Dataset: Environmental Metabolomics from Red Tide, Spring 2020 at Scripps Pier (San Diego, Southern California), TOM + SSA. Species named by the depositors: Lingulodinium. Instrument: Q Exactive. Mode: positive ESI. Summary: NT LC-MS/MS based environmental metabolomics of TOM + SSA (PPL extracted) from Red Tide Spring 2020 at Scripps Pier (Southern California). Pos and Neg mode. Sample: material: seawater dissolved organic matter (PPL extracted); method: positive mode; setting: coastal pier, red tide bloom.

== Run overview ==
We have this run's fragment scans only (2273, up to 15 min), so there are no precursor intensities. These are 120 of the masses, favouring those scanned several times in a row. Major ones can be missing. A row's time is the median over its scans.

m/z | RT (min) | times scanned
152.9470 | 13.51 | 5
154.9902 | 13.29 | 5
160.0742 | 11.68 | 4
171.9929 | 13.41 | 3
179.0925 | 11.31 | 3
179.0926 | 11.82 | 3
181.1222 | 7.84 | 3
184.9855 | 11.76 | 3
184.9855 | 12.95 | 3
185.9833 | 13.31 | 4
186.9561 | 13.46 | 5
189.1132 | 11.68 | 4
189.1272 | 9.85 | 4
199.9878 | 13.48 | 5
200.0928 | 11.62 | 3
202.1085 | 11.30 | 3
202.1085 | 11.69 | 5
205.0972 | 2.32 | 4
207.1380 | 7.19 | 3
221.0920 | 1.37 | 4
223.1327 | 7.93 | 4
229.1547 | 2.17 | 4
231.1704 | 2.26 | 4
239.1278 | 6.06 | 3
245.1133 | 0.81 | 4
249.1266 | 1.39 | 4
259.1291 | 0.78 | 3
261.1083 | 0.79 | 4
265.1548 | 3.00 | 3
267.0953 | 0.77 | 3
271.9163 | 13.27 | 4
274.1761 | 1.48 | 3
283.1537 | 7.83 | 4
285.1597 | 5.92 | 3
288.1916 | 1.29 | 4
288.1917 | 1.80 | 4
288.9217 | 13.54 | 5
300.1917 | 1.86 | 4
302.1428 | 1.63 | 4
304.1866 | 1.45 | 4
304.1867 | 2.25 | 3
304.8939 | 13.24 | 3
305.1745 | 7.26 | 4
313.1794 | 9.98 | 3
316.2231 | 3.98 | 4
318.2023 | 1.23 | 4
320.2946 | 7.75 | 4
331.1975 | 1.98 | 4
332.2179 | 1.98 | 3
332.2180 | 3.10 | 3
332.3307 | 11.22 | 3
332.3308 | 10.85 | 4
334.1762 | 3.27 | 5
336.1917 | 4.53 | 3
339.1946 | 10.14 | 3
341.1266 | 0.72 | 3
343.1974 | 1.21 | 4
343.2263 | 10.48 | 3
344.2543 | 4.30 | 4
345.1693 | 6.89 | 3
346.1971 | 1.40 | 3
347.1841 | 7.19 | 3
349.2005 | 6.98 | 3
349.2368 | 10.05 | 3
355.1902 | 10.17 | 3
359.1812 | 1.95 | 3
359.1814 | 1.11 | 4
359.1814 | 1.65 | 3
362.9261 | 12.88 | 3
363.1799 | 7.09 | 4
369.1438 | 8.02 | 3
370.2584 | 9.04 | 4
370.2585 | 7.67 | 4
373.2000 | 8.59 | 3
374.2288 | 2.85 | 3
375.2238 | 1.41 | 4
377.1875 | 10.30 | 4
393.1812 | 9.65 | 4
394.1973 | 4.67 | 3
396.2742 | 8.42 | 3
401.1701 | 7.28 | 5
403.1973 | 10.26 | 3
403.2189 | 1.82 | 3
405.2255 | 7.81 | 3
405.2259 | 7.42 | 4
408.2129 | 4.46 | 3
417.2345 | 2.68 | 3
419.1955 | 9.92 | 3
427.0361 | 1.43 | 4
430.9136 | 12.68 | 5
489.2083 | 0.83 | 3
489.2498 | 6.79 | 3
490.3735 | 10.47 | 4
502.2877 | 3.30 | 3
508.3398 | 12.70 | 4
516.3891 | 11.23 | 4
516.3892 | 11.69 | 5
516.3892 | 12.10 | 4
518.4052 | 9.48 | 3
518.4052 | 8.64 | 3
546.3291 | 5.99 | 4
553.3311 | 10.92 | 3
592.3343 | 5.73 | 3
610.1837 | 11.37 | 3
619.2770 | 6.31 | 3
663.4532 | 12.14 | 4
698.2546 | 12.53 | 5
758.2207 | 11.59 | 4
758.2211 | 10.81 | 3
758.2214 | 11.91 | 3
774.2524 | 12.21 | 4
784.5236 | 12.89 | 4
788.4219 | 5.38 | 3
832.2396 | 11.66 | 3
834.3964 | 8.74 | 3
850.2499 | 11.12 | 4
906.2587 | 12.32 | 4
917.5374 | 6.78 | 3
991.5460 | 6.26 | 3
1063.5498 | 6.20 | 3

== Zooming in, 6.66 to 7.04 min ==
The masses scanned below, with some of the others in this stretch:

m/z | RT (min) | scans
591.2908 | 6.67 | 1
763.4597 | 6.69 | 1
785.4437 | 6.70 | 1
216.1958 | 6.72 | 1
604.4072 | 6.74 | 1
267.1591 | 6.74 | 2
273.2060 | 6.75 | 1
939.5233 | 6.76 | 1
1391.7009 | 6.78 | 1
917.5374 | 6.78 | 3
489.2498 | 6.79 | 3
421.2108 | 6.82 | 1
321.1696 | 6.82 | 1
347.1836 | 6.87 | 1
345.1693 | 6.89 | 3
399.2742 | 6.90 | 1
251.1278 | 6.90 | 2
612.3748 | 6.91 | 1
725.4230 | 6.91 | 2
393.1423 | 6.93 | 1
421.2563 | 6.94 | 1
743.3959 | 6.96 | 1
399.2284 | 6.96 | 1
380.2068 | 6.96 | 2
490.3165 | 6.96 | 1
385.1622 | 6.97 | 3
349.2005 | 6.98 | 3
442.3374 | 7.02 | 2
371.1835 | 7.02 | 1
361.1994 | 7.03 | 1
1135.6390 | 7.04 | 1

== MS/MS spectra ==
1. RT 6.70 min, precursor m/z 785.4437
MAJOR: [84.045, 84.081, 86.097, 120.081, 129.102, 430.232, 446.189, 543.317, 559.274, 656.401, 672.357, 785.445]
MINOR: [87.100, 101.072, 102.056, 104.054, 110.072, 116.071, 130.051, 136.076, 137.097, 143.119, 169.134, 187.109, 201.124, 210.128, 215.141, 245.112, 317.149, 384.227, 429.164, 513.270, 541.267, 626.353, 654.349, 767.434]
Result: Ion C38H62N6NaO10+, likely [M+Na]+ of C38H62N6O10; structure open. This ion alone may not settle the call. (p = 0.78).
Fragment ions: 84.045: C4H6NO+; 84.081: C5H10N+; 86.097: C5H12N+; 101.072: C4H9N2O+; 102.056: C4H8NO2+; 110.072: C5H8N3+; 116.071: C5H10NO2+; 130.051: C5H8NO3+; 136.076: C8H10NO+; 137.097: C9H13O+; 143.119: C7H15N2O+; 169.134: C9H17N2O+; 201.124: C9H17N2O3+; 210.128: C15H16N+; 215.141: C13H20NaO+; 384.227: C20H31N3NaO3+; 446.189: C17H28N5O9+; 541.267: C28H37N4O7+; 626.353: C31H49N5NaO7+; 654.349: C32H49N5NaO8+; 656.401: C33H55N5NaO7+; 672.357: C32H51N5NaO9+; 767.434: C38H60N6NaO9+; 785.445: C38H62N6NaO10+ (precursor)

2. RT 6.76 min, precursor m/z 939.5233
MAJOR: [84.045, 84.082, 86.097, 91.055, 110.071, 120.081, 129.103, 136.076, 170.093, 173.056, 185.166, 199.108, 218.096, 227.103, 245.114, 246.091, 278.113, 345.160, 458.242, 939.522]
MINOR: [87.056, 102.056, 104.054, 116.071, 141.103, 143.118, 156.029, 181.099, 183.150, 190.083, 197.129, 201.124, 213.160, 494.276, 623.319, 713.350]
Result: Low-mass fragments fit 173.056 C6H9N2O4+, 170.093 C7H12N3O2+, 143.118 C7H15N2O+, 141.103 C7H13N2O+, 136.076 C8H10NO+, 116.071 C5H10NO2+, 110.071 C5H8N3+, 102.056 C4H8NO2+, 91.055 C7H7+, 87.056 C3H7N2O+, 86.097 C5H12N+, 84.045 C4H6NO+.

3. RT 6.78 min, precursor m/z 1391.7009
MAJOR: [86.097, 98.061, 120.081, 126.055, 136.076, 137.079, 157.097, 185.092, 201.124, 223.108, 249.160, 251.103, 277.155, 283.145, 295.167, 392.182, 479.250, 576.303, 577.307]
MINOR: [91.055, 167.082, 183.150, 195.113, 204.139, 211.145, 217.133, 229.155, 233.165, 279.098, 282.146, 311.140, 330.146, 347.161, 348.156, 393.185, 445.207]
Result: Low-mass fragments fit 167.082 C8H11N2O2+, 157.097 C7H13N2O2+, 136.076 C8H10NO+, 126.055 C6H8NO2+, 98.061 C5H8NO+, 91.055 C7H7+, 86.097 C5H12N+.

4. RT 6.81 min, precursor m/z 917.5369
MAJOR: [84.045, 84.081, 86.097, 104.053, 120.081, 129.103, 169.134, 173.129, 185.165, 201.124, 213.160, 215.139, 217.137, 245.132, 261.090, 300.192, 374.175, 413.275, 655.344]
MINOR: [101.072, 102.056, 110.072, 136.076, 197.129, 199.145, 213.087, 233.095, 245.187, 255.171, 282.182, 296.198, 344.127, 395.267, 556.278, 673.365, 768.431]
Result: Low-mass fragments fit 173.129 C8H17N2O2+, 169.134 C9H17N2O+, 136.076 C8H10NO+, 110.072 C5H8N3+, 101.072 C4H9N2O+, 86.097 C5H12N+, 84.081 C5H10N+, 84.045 C4H6NO+.

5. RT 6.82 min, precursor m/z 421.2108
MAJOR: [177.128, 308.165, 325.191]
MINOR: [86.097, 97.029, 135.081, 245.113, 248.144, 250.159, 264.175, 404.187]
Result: Ranked ion formulas (unconfirmed): C17H33N4O6S+, score 0.57; C25H29N2O4+, score 0.36. If right, neutral C17H32N4O6S, [M+H]+. If C17H33N4O6S+: assigned ions: 404.187 C17H30N3O6S+, 325.191 C12H29N4O4S+, 308.165 C12H26N3O4S+, 250.159 C10H24N3O2S+, 248.144 C10H22N3O2S+, 245.113 C10H17N2O5+, 177.128 C12H17O+, 97.029 C5H5O2+.

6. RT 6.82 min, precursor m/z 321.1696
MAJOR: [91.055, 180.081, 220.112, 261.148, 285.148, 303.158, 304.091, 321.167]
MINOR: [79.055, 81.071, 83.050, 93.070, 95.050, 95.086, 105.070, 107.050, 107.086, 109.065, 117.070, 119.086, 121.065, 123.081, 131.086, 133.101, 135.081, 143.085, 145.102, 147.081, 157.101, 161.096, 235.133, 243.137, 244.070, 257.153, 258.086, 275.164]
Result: Neutral losses: 2 H2O to 285.148, CH2O2 to 275.164, C2H4O2 to 261.148. Low-mass fragments fit 157.101 C12H13+, 145.102 C11H13+, 143.085 C11H11+, 135.081 C9H11O+, 133.101 C10H13+, 131.086 C10H11+, 123.081 C8H11O+, 121.065 C8H9O+, 119.086 C9H11+, 117.070 C9H9+, 109.065 C7H9O+, 107.086 C8H11+, 107.050 C7H7O+, 105.070 C8H9+, 95.086 C7H11+, 95.050 C6H7O+, 93.070 C7H9+, 91.055 C7H7+, 83.050 C5H7O+, 81.071 C6H9+, 79.055 C6H7+.

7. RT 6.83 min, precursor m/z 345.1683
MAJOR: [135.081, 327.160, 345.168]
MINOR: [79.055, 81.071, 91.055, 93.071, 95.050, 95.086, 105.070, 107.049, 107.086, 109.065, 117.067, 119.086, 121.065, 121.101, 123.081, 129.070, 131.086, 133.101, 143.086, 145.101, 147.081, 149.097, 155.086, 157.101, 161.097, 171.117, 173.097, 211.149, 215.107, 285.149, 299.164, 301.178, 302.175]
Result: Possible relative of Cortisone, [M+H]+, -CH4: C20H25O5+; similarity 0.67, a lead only. Ranked ion formulas (unconfirmed): C20H25O5+, score 0.85. If C20H25O5+: peaks explained: 327.160 C20H23O4+, 299.164 C19H23O3+, 285.149 C18H21O3+, 215.107 C14H15O2+, 211.149 C16H19+, 173.097 C12H13O+, 171.117 C13H15+, 161.097 C11H13O+, 157.101 C12H13+, 155.086 C12H11+, 149.097 C10H13O+, 147.081 C10H11O+, 145.101 C11H13+, 143.086 C11H11+, 135.081 C9H11O+, 133.101 C10H13+, 131.086 C10H11+, 129.070 C10H9+, 123.081 C8H11O+, 121.101 C9H13+, 121.065 C8H9O+, 119.086 C9H11+, 109.065 C7H9O+, 107.086 C8H11+, 107.049 C7H7O+, 105.070 C8H9+, 95.086 C7H11+, 95.050 C6H7O+, 93.071 C7H9+, 91.055 C7H7+, 81.071 C6H9+, 79.055 C6H7+. Neutral losses: H2O to 327.160, CH2O2 to 299.164, C2H4O2 to 285.149.

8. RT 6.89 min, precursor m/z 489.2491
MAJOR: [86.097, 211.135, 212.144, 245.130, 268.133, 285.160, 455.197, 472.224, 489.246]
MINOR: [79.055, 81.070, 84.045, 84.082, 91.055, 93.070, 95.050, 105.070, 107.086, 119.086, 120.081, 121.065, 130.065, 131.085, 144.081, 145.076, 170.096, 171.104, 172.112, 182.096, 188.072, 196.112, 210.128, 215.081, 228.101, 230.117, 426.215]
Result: Ranked ion formulas (unconfirmed): C28H33N4O4+, score 0.73. If C28H33N4O4+: fragment formulas: 472.224 C28H30N3O4+, 285.160 C17H21N2O2+, 268.133 C17H18NO2+, 245.130 C14H17N2O2+, 230.117 C14H16NO2+, 212.144 C15H18N+, 210.128 C15H16N+, 196.112 C14H14N+, 188.072 C11H10NO2+, 182.096 C13H12N+, 145.076 C9H9N2+, 86.097 C5H12N+. Neutral losses: NH3 to 472.224.

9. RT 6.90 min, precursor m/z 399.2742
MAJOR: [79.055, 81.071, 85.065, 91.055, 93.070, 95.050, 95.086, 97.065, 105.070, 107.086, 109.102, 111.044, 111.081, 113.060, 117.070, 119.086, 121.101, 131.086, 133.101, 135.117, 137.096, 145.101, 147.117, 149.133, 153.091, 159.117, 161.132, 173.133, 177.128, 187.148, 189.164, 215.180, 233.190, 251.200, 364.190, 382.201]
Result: Ion C22H39O6+, likely [M+H]+ of C22H38O6; structure open. (p = 0.76).
Fragment ions: 79.055: C6H7+; 81.071: C6H9+; 85.065: C5H9O+; 91.055: C7H7+; 93.070: C7H9+; 95.050: C6H7O+; 95.086: C7H11+; 97.065: C6H9O+; 105.070: C8H9+; 107.086: C8H11+; 109.102: C8H13+; 111.044: C6H7O2+; 111.081: C7H11O+; 113.060: C6H9O2+; 117.070: C9H9+; 119.086: C9H11+; 121.101: C9H13+; 131.086: C10H11+; 133.101: C10H13+; 135.117: C10H15+; 137.096: C9H13O+; 145.101: C11H13+; 147.117: C11H15+; 149.133: C11H17+; 153.091: C9H13O2+; 159.117: C12H15+; 161.132: C12H17+; 173.133: C13H17+; 177.128: C12H17O+; 187.148: C14H19+; 189.164: C14H21+; 215.180: C16H23+; 233.190: C16H25O+; 251.200: C16H27O2+

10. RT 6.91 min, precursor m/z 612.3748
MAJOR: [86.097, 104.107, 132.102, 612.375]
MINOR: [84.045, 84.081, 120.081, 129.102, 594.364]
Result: Low-mass fragments fit 132.102 C6H14NO2+, 104.107 C5H14NO+, 86.097 C5H12N+.

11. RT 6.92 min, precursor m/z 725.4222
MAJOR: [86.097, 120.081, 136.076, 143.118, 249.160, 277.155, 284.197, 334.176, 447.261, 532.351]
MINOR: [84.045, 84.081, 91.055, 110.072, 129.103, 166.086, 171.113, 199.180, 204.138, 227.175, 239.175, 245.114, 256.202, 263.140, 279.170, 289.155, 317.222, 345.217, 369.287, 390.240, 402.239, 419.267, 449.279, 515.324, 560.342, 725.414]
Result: Ion C38H57N6O8+, likely [M+H]+ of C38H56N6O8; structure open. (p = 0.99). Likely class: Carboxylic acids and derivatives.
Fragment ions: 84.045: C4H6NO+; 84.081: C5H10N+; 86.097: C5H12N+; 91.055: C7H7+; 110.072: C5H8N3+; 136.076: C8H10NO+; 143.118: C7H15N2O+; 166.086: C9H12NO2+; 171.113: C8H15N2O2+; 199.180: C11H23N2O+; 204.138: C13H18NO+; 239.175: C13H23N2O2+; 249.160: C14H21N2O2+; 277.155: C15H21N2O3+; 279.170: C15H23N2O3+; 284.197: C14H26N3O3+; 317.222: C19H29N2O2+; 334.176: C17H24N3O4+; 345.217: C20H29N2O3+; 419.267: C22H35N4O4+; 447.261: C23H35N4O5+; 532.351: C28H46N5O5+

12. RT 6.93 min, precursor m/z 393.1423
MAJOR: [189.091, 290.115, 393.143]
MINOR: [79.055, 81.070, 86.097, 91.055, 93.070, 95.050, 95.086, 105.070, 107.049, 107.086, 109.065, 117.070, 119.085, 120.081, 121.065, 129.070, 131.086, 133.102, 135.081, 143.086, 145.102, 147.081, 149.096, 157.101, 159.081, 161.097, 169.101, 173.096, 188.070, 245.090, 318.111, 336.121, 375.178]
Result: Best ion formula, uncertain: C20H22N2NaO5+. This ion alone may not settle the call. (p = 0.63).
Fragment ions: 79.055: C6H7+; 81.070: C6H9+; 86.097: C5H12N+; 91.055: C7H7+; 93.070: C7H9+; 95.050: C6H7O+; 95.086: C7H11+; 105.070: C8H9+; 107.049: C7H7O+; 107.086: C8H11+; 109.065: C7H9O+; 117.070: C9H9+; 119.085: C9H11+; 121.065: C8H9O+; 129.070: C10H9+; 131.086: C10H11+; 133.102: C10H13+; 135.081: C9H11O+; 143.086: C11H11+; 145.102: C11H13+; 147.081: C10H11O+; 149.096: C10H13O+; 157.101: C12H13+; 159.081: C11H11O+; 161.097: C11H13O+; 169.101: C13H13+; 173.096: C12H13O+; 188.070: C11H10NO2+; 189.091: C12H13O2+; 245.090: C11H14N2NaO3+; 290.115: C17H17NNaO2+; 318.111: C18H17NNaO3+; 336.121: C18H19NNaO4+; 393.143: C20H22N2NaO5+ (precursor)

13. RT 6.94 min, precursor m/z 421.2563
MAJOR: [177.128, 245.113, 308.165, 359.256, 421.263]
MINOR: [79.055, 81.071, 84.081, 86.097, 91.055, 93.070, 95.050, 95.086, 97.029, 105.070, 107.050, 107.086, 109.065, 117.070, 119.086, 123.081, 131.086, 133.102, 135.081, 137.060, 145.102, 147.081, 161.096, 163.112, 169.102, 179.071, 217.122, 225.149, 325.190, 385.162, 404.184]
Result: Appears at about the same time as scan 9, and the two masses fit one molecule, C22H38O6, as [M+H]+ there and [M+Na]+ here. Going by this scan only: Low-mass fragments fit 169.102 C13H13+, 163.112 C11H15O+, 145.102 C11H13+, 135.081 C9H11O+, 133.102 C10H13+, 131.086 C10H11+, 123.081 C8H11O+, 119.086 C9H11+, 117.070 C9H9+, 109.065 C7H9O+, 107.086 C8H11+, 107.050 C7H7O+, 105.070 C8H9+, 97.029 C5H5O2+, 95.086 C7H11+, 95.050 C6H7O+, 93.070 C7H9+, 91.055 C7H7+, 86.097 C5H12N+, 84.081 C5H10N+, 81.071 C6H9+, 79.055 C6H7+.

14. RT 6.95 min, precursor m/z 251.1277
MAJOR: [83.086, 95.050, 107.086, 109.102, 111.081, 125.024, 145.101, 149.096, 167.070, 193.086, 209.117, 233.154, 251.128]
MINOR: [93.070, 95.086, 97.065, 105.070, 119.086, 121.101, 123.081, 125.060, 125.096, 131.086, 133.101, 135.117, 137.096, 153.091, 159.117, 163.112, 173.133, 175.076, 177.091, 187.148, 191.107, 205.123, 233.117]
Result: The ion is C14H19O4+. (p = 1.00).
Fragment ions: 83.086: C6H11+; 93.070: C7H9+; 95.050: C6H7O+; 95.086: C7H11+; 97.065: C6H9O+; 105.070: C8H9+; 107.086: C8H11+; 109.102: C8H13+; 111.081: C7H11O+; 119.086: C9H11+; 121.101: C9H13+; 123.081: C8H11O+; 125.024: C6H5O3+; 125.060: C7H9O2+; 125.096: C8H13O+; 131.086: C10H11+; 133.101: C10H13+; 135.117: C10H15+; 137.096: C9H13O+; 145.101: C11H13+; 149.096: C10H13O+; 153.091: C9H13O2+; 159.117: C12H15+; 163.112: C11H15O+; 167.070: C9H11O3+; 173.133: C13H17+; 175.076: C11H11O2+; 177.091: C11H13O2+; 191.107: C12H15O2+; 193.086: C11H13O3+; 205.123: C13H17O2+; 209.117: C12H17O3+; 233.117: C14H17O3+; 251.128: C14H19O4+ (precursor)

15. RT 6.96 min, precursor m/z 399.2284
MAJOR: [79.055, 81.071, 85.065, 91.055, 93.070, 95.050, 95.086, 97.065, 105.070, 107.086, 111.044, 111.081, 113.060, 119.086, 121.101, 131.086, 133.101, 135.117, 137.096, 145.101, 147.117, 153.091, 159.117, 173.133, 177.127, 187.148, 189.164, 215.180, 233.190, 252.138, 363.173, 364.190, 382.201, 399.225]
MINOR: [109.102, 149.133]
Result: Ranked ion formulas (unconfirmed): C23H31N2O4+, score 0.90. If right, neutral C23H30N2O4, [M+H]+. If C23H31N2O4+: assigned product ions: 382.201 C23H28NO4+, 364.190 C23H26NO3+, 252.138 C17H18NO+, 233.190 C16H25O+, 215.180 C16H23+, 189.164 C14H21+, 187.148 C14H19+, 177.127 C12H17O+, 173.133 C13H17+, 159.117 C12H15+, 153.091 C9H13O2+, 149.133 C11H17+, 147.117 C11H15+, 145.101 C11H13+, 137.096 C9H13O+, 135.117 C10H15+, 133.101 C10H13+, 131.086 C10H11+, 121.101 C9H13+, 119.086 C9H11+, 113.060 C6H9O2+, 111.081 C7H11O+, 111.044 C6H7O2+, 109.102 C8H13+, 107.086 C8H11+, 105.070 C8H9+, 97.065 C6H9O+, 95.086 C7H11+, 95.050 C6H7O+, 93.070 C7H9+, 91.055 C7H7+, 85.065 C5H9O+, 81.071 C6H9+, 79.055 C6H7+.

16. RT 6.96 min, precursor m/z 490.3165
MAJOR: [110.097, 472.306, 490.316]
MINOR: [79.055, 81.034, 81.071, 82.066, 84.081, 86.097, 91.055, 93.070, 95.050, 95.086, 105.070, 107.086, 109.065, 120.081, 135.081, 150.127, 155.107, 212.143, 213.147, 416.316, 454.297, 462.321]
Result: The ion is C28H44NO6+. (p = 1.00).
Fragment ions: 81.071: C6H9+; 86.097: C5H12N+; 93.070: C7H9+; 110.097: C7H12N+; 155.107: C9H15O2+; 416.316: C26H42NO3+; 472.306: C28H42NO5+; 490.316: C28H44NO6+ (precursor)

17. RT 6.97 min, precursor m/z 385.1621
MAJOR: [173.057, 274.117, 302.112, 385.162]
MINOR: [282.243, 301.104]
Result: Best ion formula, uncertain: C20H26NaO6+. (p = 0.73).
Fragment ions: 173.057: C9H10NaO2+; 274.117: C14H19NaO4+•; 302.112: C15H19NaO5+•; 385.162: C20H26NaO6+ (precursor)

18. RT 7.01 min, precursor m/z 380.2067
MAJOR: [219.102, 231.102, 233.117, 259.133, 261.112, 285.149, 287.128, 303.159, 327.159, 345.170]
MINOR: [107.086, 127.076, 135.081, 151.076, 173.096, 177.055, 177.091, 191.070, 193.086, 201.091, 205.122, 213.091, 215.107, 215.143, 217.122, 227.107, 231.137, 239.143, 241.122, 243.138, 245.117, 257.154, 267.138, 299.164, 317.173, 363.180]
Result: The ion is C20H30NO6+. (p = 1.00).
Fragment ions: 205.122: C13H17O2+; 219.102: C13H15O3+; 231.102: C14H15O3+; 233.117: C14H17O3+; 243.138: C16H19O2+; 245.117: C15H17O3+; 257.154: C17H21O2+; 259.133: C16H19O3+; 261.112: C15H17O4+; 267.138: C18H19O2+; 285.149: C18H21O3+; 287.128: C17H19O4+; 299.164: C19H23O3+; 303.159: C18H23O4+; 327.159: C20H23O4+; 345.170: C20H25O5+; 363.180: C20H27O6+

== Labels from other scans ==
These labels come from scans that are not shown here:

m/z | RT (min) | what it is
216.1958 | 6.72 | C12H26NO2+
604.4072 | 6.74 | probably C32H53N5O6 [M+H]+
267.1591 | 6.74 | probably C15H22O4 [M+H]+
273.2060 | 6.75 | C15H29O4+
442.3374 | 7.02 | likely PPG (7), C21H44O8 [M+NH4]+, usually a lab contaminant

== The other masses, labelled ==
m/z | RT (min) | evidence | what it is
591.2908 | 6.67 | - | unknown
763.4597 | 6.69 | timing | probably [M+H]+ of the molecule that gives 785.4437 (C38H62N6O10)
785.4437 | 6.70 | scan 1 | probably C38H62N6O10 [M+Na]+
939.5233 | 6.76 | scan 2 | unknown
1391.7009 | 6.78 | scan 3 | unknown
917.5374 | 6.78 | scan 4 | unknown
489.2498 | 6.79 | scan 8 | unknown
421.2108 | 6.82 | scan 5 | unknown
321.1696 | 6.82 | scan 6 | unknown
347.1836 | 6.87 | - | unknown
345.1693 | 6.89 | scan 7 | unknown
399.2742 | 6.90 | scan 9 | probably C22H38O6 [M+H]+
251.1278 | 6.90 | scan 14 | C14H19O4+
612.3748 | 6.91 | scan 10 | unknown
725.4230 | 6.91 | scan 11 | probably C38H56N6O8 [M+H]+
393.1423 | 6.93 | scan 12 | tentatively C20H22N2NaO5+
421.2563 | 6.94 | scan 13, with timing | probably [M+Na]+ of the molecule that gives 399.2742 (C22H38O6)
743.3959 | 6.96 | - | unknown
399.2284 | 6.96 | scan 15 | unknown
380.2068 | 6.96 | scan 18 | C20H30NO6+
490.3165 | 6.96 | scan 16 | C28H44NO6+
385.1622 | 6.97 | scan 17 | tentatively C20H26NaO6+
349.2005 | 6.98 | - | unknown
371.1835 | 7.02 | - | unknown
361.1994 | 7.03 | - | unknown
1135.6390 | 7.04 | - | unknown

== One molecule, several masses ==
- At 6.70 min, 2 masses probably come from one molecule, C38H62N6O10: 785.4437 [M+Na]+ and 763.4597 [M+H]+.
- At 6.90 min, 2 masses probably come from one molecule, C22H38O6: 399.2742 [M+H]+ and 421.2563 [M+Na]+.